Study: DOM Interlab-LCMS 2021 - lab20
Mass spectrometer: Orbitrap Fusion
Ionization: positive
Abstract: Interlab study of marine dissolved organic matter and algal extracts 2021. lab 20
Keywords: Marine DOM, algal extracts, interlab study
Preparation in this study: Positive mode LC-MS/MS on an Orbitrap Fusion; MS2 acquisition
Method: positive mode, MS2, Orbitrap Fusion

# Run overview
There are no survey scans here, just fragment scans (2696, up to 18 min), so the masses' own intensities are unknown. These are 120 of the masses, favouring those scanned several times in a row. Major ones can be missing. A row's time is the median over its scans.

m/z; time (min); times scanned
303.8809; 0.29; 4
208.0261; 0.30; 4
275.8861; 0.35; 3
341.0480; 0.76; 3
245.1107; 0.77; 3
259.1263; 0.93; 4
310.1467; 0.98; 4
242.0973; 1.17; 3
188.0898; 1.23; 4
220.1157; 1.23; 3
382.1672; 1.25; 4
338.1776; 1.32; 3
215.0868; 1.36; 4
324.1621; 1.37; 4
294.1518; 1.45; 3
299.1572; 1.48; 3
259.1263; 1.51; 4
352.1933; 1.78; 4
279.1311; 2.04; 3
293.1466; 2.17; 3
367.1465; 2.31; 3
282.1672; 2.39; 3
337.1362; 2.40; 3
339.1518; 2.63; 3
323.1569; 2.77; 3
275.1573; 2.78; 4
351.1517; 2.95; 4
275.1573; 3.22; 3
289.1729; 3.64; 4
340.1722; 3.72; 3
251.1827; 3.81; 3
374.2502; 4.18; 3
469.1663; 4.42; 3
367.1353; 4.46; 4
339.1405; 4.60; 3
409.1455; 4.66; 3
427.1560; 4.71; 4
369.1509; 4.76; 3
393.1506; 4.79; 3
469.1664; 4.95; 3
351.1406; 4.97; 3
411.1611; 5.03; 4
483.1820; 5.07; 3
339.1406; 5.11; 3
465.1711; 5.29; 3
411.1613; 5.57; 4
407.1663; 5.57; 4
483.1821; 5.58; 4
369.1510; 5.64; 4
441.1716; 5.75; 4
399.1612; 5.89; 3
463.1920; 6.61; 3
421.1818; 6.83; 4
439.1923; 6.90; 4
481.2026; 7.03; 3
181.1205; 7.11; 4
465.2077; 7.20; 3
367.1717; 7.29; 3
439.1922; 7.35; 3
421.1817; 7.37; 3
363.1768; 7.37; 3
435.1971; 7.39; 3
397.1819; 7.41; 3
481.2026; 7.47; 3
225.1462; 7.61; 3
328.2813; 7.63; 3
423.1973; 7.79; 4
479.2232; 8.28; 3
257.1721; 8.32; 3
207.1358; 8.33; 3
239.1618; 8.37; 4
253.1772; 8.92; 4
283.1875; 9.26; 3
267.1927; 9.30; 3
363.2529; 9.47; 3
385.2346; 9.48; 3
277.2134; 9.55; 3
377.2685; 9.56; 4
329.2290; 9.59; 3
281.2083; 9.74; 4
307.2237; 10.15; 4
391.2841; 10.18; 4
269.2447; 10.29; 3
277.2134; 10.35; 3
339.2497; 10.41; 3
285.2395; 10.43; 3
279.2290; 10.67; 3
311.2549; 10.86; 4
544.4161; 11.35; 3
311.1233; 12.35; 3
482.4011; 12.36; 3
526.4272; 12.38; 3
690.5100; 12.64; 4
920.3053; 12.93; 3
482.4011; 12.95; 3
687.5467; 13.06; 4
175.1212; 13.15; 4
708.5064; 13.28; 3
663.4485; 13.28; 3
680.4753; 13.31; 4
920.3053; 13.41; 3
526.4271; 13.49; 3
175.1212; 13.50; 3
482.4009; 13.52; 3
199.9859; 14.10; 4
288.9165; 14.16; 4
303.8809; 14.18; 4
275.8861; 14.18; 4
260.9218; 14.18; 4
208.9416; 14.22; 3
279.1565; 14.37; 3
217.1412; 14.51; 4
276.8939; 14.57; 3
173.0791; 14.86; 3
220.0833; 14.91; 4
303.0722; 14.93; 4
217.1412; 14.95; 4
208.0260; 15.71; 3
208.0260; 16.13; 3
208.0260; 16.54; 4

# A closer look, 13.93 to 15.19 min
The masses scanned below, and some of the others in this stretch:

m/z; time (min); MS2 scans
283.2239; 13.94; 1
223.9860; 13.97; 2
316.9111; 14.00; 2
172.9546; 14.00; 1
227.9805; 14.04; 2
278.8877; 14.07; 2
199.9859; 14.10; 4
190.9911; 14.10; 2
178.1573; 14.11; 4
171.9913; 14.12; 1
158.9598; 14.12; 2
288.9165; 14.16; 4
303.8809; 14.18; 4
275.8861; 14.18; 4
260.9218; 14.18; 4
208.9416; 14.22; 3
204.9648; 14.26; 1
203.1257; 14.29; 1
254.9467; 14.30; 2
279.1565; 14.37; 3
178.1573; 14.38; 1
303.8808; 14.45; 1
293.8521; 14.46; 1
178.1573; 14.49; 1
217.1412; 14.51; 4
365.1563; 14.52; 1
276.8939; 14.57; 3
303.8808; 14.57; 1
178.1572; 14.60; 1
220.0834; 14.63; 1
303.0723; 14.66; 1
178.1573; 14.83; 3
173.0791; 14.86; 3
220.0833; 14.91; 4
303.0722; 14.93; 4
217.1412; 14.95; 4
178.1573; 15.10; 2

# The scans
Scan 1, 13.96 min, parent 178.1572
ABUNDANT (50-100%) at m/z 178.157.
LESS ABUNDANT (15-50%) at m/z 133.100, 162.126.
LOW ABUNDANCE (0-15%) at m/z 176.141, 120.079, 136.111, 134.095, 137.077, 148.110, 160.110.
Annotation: Likely formula C12H19N ([M+H]+, ion C12H20N+). (p = 0.98). Class: Benzene and substituted derivatives.
Assigned peaks:
- 120.079: C8H10N+ (loss of C4H10)
- 133.100: C10H13+ (loss of C2H7N)
- 134.095: C9H12N+ (loss of C3H8)
- 136.111: C9H14N+ (loss of C3H6)
- 148.110: C10H14N+ (loss of C2H6)
- 162.126: C11H16N+ (loss of CH4)
- 178.157: C12H20N+ (precursor)
Chance of each structure for C12H19N [M+H]+:
- 2,6-Diisopropylaniline, CC(C)c1cccc(C(C)C)c1N, p=31%
- something else, p=69%

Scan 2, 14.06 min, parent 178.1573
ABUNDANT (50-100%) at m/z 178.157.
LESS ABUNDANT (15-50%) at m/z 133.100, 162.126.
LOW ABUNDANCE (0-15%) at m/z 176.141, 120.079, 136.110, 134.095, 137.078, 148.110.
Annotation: Likely formula C12H19N ([M+H]+, ion C12H20N+). (p = 0.98). Class: Benzene and substituted derivatives.
Assigned peaks:
- 120.079: C8H10N+ (loss of C4H10)
- 133.100: C10H13+ (loss of C2H7N)
- 134.095: C9H12N+ (loss of C3H8)
- 136.110: C9H14N+ (loss of C3H6)
- 148.110: C10H14N+ (loss of C2H6)
- 162.126: C11H16N+ (loss of CH4)
- 178.157: C12H20N+ (precursor)
Chance of each structure for C12H19N [M+H]+:
- 2,6-Diisopropylaniline, CC(C)c1cccc(C(C)C)c1N, p=31%
- something else, p=69%

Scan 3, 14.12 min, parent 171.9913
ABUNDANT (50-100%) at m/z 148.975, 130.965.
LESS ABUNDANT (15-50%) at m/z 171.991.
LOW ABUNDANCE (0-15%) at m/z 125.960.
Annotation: Reads as inorganic or metal-containing ion. (p = 0.80)

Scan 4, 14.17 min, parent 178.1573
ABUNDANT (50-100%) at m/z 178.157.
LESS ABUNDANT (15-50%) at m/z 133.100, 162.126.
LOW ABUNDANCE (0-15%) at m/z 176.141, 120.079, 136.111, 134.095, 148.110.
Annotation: Likely formula C12H19N ([M+H]+, ion C12H20N+). (p = 0.98). Class: Benzene and substituted derivatives.
Assigned peaks:
- 120.079: C8H10N+ (loss of C4H10)
- 133.100: C10H13+ (loss of C2H7N)
- 134.095: C9H12N+ (loss of C3H8)
- 136.111: C9H14N+ (loss of C3H6)
- 148.110: C10H14N+ (loss of C2H6)
- 162.126: C11H16N+ (loss of CH4)
- 178.157: C12H20N+ (precursor)
Chance of each structure for C12H19N [M+H]+:
- 2,6-Diisopropylaniline, CC(C)c1cccc(C(C)C)c1N, p=31%
- something else, p=69%

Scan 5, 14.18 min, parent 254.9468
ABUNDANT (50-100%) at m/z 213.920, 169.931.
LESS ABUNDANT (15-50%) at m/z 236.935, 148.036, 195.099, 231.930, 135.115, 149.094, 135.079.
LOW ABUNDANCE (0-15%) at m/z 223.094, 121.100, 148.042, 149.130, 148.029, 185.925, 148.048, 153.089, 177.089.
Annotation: Likely iron adduct ion: FeC4H9NO6S+. (p = 0.52)

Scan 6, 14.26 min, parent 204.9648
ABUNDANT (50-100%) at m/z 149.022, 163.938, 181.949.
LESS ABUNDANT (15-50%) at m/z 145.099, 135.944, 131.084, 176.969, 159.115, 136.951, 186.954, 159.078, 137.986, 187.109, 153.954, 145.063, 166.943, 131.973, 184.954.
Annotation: Reads as inorganic or metal-containing ion. (p = 0.80)

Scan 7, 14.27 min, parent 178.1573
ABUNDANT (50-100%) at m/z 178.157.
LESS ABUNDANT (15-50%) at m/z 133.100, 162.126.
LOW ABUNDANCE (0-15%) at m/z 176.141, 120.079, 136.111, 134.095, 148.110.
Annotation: Likely formula C12H19N ([M+H]+, ion C12H20N+). (p = 0.98).
Assigned peaks:
- 120.079: C8H10N+ (loss of C4H10)
- 133.100: C10H13+ (loss of C2H7N)
- 134.095: C9H12N+ (loss of C3H8)
- 136.111: C9H14N+ (loss of C3H6)
- 148.110: C10H14N+ (loss of C2H6)
- 162.126: C11H16N+ (loss of CH4)
- 178.157: C12H20N+ (precursor)
Chance of each structure for C12H19N [M+H]+:
- 2,6-Diisopropylaniline, CC(C)c1cccc(C(C)C)c1N, p=31%
- something else, p=69%

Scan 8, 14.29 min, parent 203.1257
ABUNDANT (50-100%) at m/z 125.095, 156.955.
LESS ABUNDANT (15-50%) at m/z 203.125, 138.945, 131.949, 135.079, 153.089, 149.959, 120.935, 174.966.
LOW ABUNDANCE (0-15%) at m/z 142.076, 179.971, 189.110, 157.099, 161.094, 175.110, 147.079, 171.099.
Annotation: [M+H]+ of C10H18O4; a weak lead is Sebacic acid, O=C(O)CCCCCCCCC(=O)O or something close to it.

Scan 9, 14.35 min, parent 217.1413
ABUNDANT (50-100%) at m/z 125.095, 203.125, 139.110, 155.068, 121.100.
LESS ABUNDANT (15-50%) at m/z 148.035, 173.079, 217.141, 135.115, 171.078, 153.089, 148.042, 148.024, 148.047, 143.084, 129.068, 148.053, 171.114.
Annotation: Likely formula C11H20O4 ([M+H]+, ion C11H21O4+). (p = 0.93).
Assigned peaks:
- 121.100: C9H13+
- 125.095: C8H13O+ (loss of C3H8O3)
- 129.068: C10H9+
- 135.115: C10H15+
- 139.110: C9H15O+ (loss of C2H6O3)
- 153.089: C9H13O2+
- 155.068: C8H11O3+
- 173.079: C8H13O4+ (loss of C3H8)
- 203.125: C10H19O4+ (loss of CH2)
- 217.141: C11H21O4+ (precursor)

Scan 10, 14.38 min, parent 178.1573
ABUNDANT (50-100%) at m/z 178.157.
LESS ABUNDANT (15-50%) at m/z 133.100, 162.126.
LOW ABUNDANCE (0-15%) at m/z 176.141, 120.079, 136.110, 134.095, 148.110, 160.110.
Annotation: Likely formula C12H19N ([M+H]+, ion C12H20N+). (p = 0.98). Class: Benzene and substituted derivatives.
Assigned peaks:
- 120.079: C8H10N+ (loss of C4H10)
- 133.100: C10H13+ (loss of C2H7N)
- 134.095: C9H12N+ (loss of C3H8)
- 136.110: C9H14N+ (loss of C3H6)
- 148.110: C10H14N+ (loss of C2H6)
- 162.126: C11H16N+ (loss of CH4)
- 178.157: C12H20N+ (precursor)
Chance of each structure for C12H19N [M+H]+:
- 2,6-Diisopropylaniline, CC(C)c1cccc(C(C)C)c1N, p=31%
- something else, p=69%

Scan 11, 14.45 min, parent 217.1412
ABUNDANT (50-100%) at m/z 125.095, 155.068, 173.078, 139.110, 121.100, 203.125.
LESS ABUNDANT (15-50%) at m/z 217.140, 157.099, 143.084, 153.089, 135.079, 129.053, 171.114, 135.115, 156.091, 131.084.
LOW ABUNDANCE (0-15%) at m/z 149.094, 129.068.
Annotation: Likely formula C11H20O4 ([M+H]+, ion C11H21O4+). (p = 0.96).
Assigned peaks:
- 121.100: C9H13+
- 125.095: C8H13O+ (loss of C3H8O3)
- 129.053: C6H9O3+ (loss of C5H12O)
- 129.068: C10H9+
- 131.084: C10H11+
- 135.079: C9H11O+
- 135.115: C10H15+
- 139.110: C9H15O+ (loss of C2H6O3)
- 149.094: C10H13O+
- 153.089: C9H13O2+
- 155.068: C8H11O3+
- 173.078: C8H13O4+ (loss of C3H8)
- 203.125: C10H19O4+ (loss of CH2)
- 217.140: C11H21O4+ (precursor)

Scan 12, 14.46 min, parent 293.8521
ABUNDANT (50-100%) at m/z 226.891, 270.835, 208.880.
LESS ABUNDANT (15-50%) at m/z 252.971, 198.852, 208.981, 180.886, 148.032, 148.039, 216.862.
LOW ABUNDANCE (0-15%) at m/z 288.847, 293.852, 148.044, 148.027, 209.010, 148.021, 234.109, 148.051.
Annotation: Reads as inorganic or metal-containing ion. (p = 0.80)

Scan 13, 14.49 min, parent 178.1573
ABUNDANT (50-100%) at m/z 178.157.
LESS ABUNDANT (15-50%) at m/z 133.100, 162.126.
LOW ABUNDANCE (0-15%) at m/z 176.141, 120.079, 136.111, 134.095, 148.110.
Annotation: Likely formula C12H19N ([M+H]+, ion C12H20N+). (p = 0.98).
Assigned peaks:
- 120.079: C8H10N+ (loss of C4H10)
- 133.100: C10H13+ (loss of C2H7N)
- 134.095: C9H12N+ (loss of C3H8)
- 136.111: C9H14N+ (loss of C3H6)
- 148.110: C10H14N+ (loss of C2H6)
- 162.126: C11H16N+ (loss of CH4)
- 178.157: C12H20N+ (precursor)
Chance of each structure for C12H19N [M+H]+:
- 2,6-Diisopropylaniline, CC(C)c1cccc(C(C)C)c1N, p=31%
- something else, p=69%

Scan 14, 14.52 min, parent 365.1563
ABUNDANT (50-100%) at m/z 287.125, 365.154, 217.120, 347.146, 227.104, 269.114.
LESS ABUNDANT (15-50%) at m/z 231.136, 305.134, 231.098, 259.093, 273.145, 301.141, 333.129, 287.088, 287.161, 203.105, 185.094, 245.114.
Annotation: Likely formula C19H24O7 ([M+H]+, ion C19H25O7+). (p = 0.91).
Assigned peaks:
- 185.094: C13H13O+ (loss of C6H12O6)
- 203.105: C13H15O2+ (loss of C6H10O5)
- 217.120: C14H17O2+ (loss of C5H8O5)
- 227.104: C15H15O2+ (loss of C4H10O5)
- 231.098: C14H15O3+ (loss of C5H10O4)
- 231.136: C15H19O2+ (loss of C4H6O5)
- 245.114: C15H17O3+ (loss of C4H8O4)
- 259.093: C15H15O4+ (loss of C4H10O3)
- 269.114: C17H17O3+
- 273.145: C17H21O3+ (loss of C2H4O4)
- 287.088: C16H15O5+
- 287.125: C17H19O4+ (loss of C2H6O3)
- 287.161: C18H23O3+ (loss of CH2O4)
- 305.134: C17H21O5+ (loss of C2H4O2)
- 333.129: C18H21O6+ (loss of CH4O)
- 347.146: C19H23O6+ (loss of H2O)
- 365.154: C19H25O7+ (precursor)
Chance of each structure for C19H24O7 [M+H]+:
- Nagilactone B, CC(C)c1oc(=O)cc2c1C(O)C1OC(=O)C3(C)CC(O)C(O)C2(C)C13, p=19%
- COC(=O)C1C2C(C)C(=O)OC2(CCC(=O)O)C2CCC3CC12CC3=O, p=7%
- something else, p=74%

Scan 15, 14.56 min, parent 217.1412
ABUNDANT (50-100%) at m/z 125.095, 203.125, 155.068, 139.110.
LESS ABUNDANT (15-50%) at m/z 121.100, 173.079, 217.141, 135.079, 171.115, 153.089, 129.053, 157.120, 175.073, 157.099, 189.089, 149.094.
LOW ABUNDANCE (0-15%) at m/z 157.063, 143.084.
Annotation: Likely formula C11H20O4 ([M+H]+, ion C11H21O4+). (p = 0.96).
Assigned peaks:
- 121.100: C9H13+
- 125.095: C8H13O+ (loss of C3H8O3)
- 129.053: C6H9O3+ (loss of C5H12O)
- 135.079: C9H11O+
- 139.110: C9H15O+ (loss of C2H6O3)
- 149.094: C10H13O+
- 153.089: C9H13O2+
- 155.068: C8H11O3+
- 157.120: C9H17O2+ (loss of C2H4O2)
- 173.079: C8H13O4+ (loss of C3H8)
- 203.125: C10H19O4+ (loss of CH2)
- 217.141: C11H21O4+ (precursor)

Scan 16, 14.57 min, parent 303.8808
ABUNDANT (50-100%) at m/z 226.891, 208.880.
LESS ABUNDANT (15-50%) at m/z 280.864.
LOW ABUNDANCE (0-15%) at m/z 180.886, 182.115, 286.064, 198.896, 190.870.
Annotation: Reads as inorganic or metal-containing ion. (p = 0.80)

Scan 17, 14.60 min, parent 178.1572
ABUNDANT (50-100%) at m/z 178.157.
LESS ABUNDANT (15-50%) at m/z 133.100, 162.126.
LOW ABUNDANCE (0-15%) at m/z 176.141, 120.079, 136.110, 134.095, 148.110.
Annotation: Likely formula C12H19N ([M+H]+, ion C12H20N+). (p = 0.98). Class: Benzene and substituted derivatives.
Assigned peaks:
- 120.079: C8H10N+ (loss of C4H10)
- 133.100: C10H13+ (loss of C2H7N)
- 134.095: C9H12N+ (loss of C3H8)
- 136.110: C9H14N+ (loss of C3H6)
- 148.110: C10H14N+ (loss of C2H6)
- 162.126: C11H16N+ (loss of CH4)
- 178.157: C12H20N+ (precursor)
Chance of each structure for C12H19N [M+H]+:
- 2,6-Diisopropylaniline, CC(C)c1cccc(C(C)C)c1N, p=31%
- something else, p=69%

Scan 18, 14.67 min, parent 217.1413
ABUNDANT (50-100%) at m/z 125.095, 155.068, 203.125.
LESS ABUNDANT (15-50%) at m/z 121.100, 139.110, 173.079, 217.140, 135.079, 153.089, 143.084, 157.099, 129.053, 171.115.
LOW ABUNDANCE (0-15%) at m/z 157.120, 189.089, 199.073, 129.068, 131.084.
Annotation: Likely formula C11H20O4 ([M+H]+, ion C11H21O4+). (p = 0.96).
Assigned peaks:
- 121.100: C9H13+
- 125.095: C8H13O+ (loss of C3H8O3)
- 129.053: C6H9O3+ (loss of C5H12O)
- 129.068: C10H9+
- 131.084: C10H11+
- 135.079: C9H11O+
- 139.110: C9H15O+ (loss of C2H6O3)
- 153.089: C9H13O2+
- 155.068: C8H11O3+
- 157.120: C9H17O2+ (loss of C2H4O2)
- 173.079: C8H13O4+ (loss of C3H8)
- 203.125: C10H19O4+ (loss of CH2)
- 217.140: C11H21O4+ (precursor)

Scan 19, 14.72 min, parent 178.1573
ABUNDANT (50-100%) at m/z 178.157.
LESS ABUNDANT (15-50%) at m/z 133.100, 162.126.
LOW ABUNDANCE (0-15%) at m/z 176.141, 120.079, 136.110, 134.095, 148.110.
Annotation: Likely formula C12H19N ([M+H]+, ion C12H20N+). (p = 0.98). Class: Benzene and substituted derivatives.
Assigned peaks:
- 120.079: C8H10N+ (loss of C4H10)
- 133.100: C10H13+ (loss of C2H7N)
- 134.095: C9H12N+ (loss of C3H8)
- 136.110: C9H14N+ (loss of C3H6)
- 148.110: C10H14N+ (loss of C2H6)
- 162.126: C11H16N+ (loss of CH4)
- 178.157: C12H20N+ (precursor)
Chance of each structure for C12H19N [M+H]+:
- 2,6-Diisopropylaniline, CC(C)c1cccc(C(C)C)c1N, p=31%
- something else, p=69%

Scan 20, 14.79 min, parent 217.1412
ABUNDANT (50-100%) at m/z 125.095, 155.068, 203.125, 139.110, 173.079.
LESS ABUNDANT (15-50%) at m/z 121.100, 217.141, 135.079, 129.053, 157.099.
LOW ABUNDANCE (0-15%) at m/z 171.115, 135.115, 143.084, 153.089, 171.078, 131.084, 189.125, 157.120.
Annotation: Likely formula C11H20O4 ([M+H]+, ion C11H21O4+). (p = 0.96).
Assigned peaks:
- 121.100: C9H13+
- 125.095: C8H13O+ (loss of C3H8O3)
- 129.053: C6H9O3+ (loss of C5H12O)
- 131.084: C10H11+
- 135.079: C9H11O+
- 135.115: C10H15+
- 139.110: C9H15O+ (loss of C2H6O3)
- 153.089: C9H13O2+
- 155.068: C8H11O3+
- 157.120: C9H17O2+ (loss of C2H4O2)
- 173.079: C8H13O4+ (loss of C3H8)
- 203.125: C10H19O4+ (loss of CH2)
- 217.141: C11H21O4+ (precursor)

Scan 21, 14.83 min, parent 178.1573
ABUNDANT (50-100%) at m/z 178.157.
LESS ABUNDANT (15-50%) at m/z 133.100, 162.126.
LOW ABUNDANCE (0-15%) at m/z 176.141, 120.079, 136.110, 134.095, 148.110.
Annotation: Likely formula C12H19N ([M+H]+, ion C12H20N+). (p = 0.98). Class: Benzene and substituted derivatives.
Assigned peaks:
- 120.079: C8H10N+ (loss of C4H10)
- 133.100: C10H13+ (loss of C2H7N)
- 134.095: C9H12N+ (loss of C3H8)
- 136.110: C9H14N+ (loss of C3H6)
- 148.110: C10H14N+ (loss of C2H6)
- 162.126: C11H16N+ (loss of CH4)
- 178.157: C12H20N+ (precursor)
Chance of each structure for C12H19N [M+H]+:
- 2,6-Diisopropylaniline, CC(C)c1cccc(C(C)C)c1N, p=31%
- something else, p=69%

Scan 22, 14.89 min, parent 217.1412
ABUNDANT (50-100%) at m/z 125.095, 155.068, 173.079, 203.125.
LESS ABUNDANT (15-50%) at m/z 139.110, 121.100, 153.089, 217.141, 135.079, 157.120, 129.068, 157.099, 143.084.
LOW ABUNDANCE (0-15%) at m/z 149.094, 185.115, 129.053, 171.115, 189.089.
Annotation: Likely formula C11H20O4 ([M+H]+, ion C11H21O4+). (p = 0.96).
Assigned peaks:
- 121.100: C9H13+
- 125.095: C8H13O+ (loss of C3H8O3)
- 129.053: C6H9O3+ (loss of C5H12O)
- 129.068: C10H9+
- 135.079: C9H11O+
- 139.110: C9H15O+ (loss of C2H6O3)
- 149.094: C10H13O+
- 153.089: C9H13O2+
- 155.068: C8H11O3+
- 157.120: C9H17O2+ (loss of C2H4O2)
- 173.079: C8H13O4+ (loss of C3H8)
- 185.115: C10H17O3+ (loss of CH4O)
- 203.125: C10H19O4+ (loss of CH2)
- 217.141: C11H21O4+ (precursor)

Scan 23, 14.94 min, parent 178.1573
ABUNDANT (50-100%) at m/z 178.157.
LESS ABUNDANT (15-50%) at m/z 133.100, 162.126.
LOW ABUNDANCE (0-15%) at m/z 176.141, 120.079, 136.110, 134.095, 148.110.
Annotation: Likely formula C12H19N ([M+H]+, ion C12H20N+). (p = 0.98).
Assigned peaks:
- 120.079: C8H10N+ (loss of C4H10)
- 133.100: C10H13+ (loss of C2H7N)
- 134.095: C9H12N+ (loss of C3H8)
- 136.110: C9H14N+ (loss of C3H6)
- 148.110: C10H14N+ (loss of C2H6)
- 162.126: C11H16N+ (loss of CH4)
- 178.157: C12H20N+ (precursor)
Chance of each structure for C12H19N [M+H]+:
- 2,6-Diisopropylaniline, CC(C)c1cccc(C(C)C)c1N, p=31%
- something else, p=69%

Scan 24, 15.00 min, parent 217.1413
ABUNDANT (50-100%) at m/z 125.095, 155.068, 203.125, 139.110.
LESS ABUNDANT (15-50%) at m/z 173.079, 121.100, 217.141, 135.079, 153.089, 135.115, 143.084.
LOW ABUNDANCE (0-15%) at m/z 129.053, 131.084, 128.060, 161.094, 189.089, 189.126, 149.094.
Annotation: Likely formula C11H20O4 ([M+H]+, ion C11H21O4+). (p = 0.96).
Assigned peaks:
- 121.100: C9H13+
- 125.095: C8H13O+ (loss of C3H8O3)
- 129.053: C6H9O3+ (loss of C5H12O)
- 131.084: C10H11+
- 135.079: C9H11O+
- 135.115: C10H15+
- 139.110: C9H15O+ (loss of C2H6O3)
- 149.094: C10H13O+
- 153.089: C9H13O2+
- 155.068: C8H11O3+
- 173.079: C8H13O4+ (loss of C3H8)
- 203.125: C10H19O4+ (loss of CH2)
- 217.141: C11H21O4+ (precursor)

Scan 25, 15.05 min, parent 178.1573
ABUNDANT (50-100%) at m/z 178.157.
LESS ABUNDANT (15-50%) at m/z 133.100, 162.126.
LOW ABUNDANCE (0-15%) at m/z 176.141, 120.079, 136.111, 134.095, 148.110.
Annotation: Likely formula C12H19N ([M+H]+, ion C12H20N+). (p = 0.98). Class: Benzene and substituted derivatives.
Assigned peaks:
- 120.079: C8H10N+ (loss of C4H10)
- 133.100: C10H13+ (loss of C2H7N)
- 134.095: C9H12N+ (loss of C3H8)
- 136.111: C9H14N+ (loss of C3H6)
- 148.110: C10H14N+ (loss of C2H6)
- 162.126: C11H16N+ (loss of CH4)
- 178.157: C12H20N+ (precursor)
Chance of each structure for C12H19N [M+H]+:
- 2,6-Diisopropylaniline, CC(C)c1cccc(C(C)C)c1N, p=31%
- something else, p=69%

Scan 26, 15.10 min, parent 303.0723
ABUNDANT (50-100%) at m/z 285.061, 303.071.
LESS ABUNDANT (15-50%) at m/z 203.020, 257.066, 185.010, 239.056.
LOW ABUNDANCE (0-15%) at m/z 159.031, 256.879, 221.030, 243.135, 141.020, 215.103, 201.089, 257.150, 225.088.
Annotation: Neutral losses: H2O to 285.061, CH2O2 to 257.066, CH2O2 + H2O to 239.056.

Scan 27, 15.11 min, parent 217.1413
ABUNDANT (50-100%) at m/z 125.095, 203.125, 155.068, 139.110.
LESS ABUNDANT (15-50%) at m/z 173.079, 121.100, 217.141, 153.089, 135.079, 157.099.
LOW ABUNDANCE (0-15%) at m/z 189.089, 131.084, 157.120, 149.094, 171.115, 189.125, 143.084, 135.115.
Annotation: Likely formula C11H20O4 ([M+H]+, ion C11H21O4+). (p = 0.96).
Assigned peaks:
- 121.100: C9H13+
- 125.095: C8H13O+ (loss of C3H8O3)
- 131.084: C10H11+
- 135.079: C9H11O+
- 135.115: C10H15+
- 139.110: C9H15O+ (loss of C2H6O3)
- 149.094: C10H13O+
- 153.089: C9H13O2+
- 155.068: C8H11O3+
- 157.120: C9H17O2+ (loss of C2H4O2)
- 173.079: C8H13O4+ (loss of C3H8)
- 203.125: C10H19O4+ (loss of CH2)
- 217.141: C11H21O4+ (precursor)

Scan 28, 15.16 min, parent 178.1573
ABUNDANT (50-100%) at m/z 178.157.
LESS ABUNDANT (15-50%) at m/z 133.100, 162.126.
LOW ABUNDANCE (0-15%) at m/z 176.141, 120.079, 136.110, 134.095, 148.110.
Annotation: Likely formula C12H19N ([M+H]+, ion C12H20N+). (p = 0.98). Class: Benzene and substituted derivatives.
Assigned peaks:
- 120.079: C8H10N+ (loss of C4H10)
- 133.100: C10H13+ (loss of C2H7N)
- 134.095: C9H12N+ (loss of C3H8)
- 136.110: C9H14N+ (loss of C3H6)
- 148.110: C10H14N+ (loss of C2H6)
- 162.126: C11H16N+ (loss of CH4)
- 178.157: C12H20N+ (precursor)
Chance of each structure for C12H19N [M+H]+:
- 2,6-Diisopropylaniline, CC(C)c1cccc(C(C)C)c1N, p=31%
- something else, p=69%

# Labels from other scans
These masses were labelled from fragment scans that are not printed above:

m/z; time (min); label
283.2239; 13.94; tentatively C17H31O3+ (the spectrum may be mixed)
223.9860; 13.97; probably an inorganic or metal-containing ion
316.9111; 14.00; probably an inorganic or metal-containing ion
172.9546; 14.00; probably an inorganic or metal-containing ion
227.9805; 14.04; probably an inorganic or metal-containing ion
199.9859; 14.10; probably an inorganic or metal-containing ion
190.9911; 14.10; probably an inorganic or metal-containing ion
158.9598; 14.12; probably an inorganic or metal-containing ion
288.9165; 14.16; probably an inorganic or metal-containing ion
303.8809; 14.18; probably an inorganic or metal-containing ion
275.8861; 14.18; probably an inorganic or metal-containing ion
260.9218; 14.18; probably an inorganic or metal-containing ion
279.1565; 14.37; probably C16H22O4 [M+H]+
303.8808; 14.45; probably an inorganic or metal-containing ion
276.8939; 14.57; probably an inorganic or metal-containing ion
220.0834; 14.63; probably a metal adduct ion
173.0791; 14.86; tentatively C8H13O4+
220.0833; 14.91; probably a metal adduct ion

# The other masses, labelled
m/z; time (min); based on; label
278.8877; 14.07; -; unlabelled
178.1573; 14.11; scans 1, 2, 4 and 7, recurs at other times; probably C12H19N [M+H]+ (perhaps background, or a peak's tail)
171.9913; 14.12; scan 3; probably an inorganic or metal-containing ion
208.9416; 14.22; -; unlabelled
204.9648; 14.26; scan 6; probably an inorganic or metal-containing ion
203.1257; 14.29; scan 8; tentatively Sebacic acid or an isomer, C10H18O4 [M+H]+
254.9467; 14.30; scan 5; probably an iron adduct ion
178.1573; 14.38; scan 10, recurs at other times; probably C12H19N [M+H]+ (perhaps background, or a peak's tail)
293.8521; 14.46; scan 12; probably an inorganic or metal-containing ion
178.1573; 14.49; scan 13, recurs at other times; probably C12H19N [M+H]+ (perhaps background, or a peak's tail)
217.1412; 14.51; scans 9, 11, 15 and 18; probably C11H20O4 [M+H]+
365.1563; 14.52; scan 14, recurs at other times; probably C19H24O7 [M+H]+ (perhaps background, or a peak's tail)
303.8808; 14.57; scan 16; probably an inorganic or metal-containing ion
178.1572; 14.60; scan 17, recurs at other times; probably C12H19N [M+H]+ (perhaps background, or a peak's tail)
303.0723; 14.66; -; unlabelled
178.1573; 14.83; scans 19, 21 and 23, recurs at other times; probably C12H19N [M+H]+ (perhaps background, or a peak's tail)
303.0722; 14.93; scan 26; unlabelled
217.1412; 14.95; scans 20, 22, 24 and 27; probably C11H20O4 [M+H]+
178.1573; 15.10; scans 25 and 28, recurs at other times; probably C12H19N [M+H]+ (perhaps background, or a peak's tail)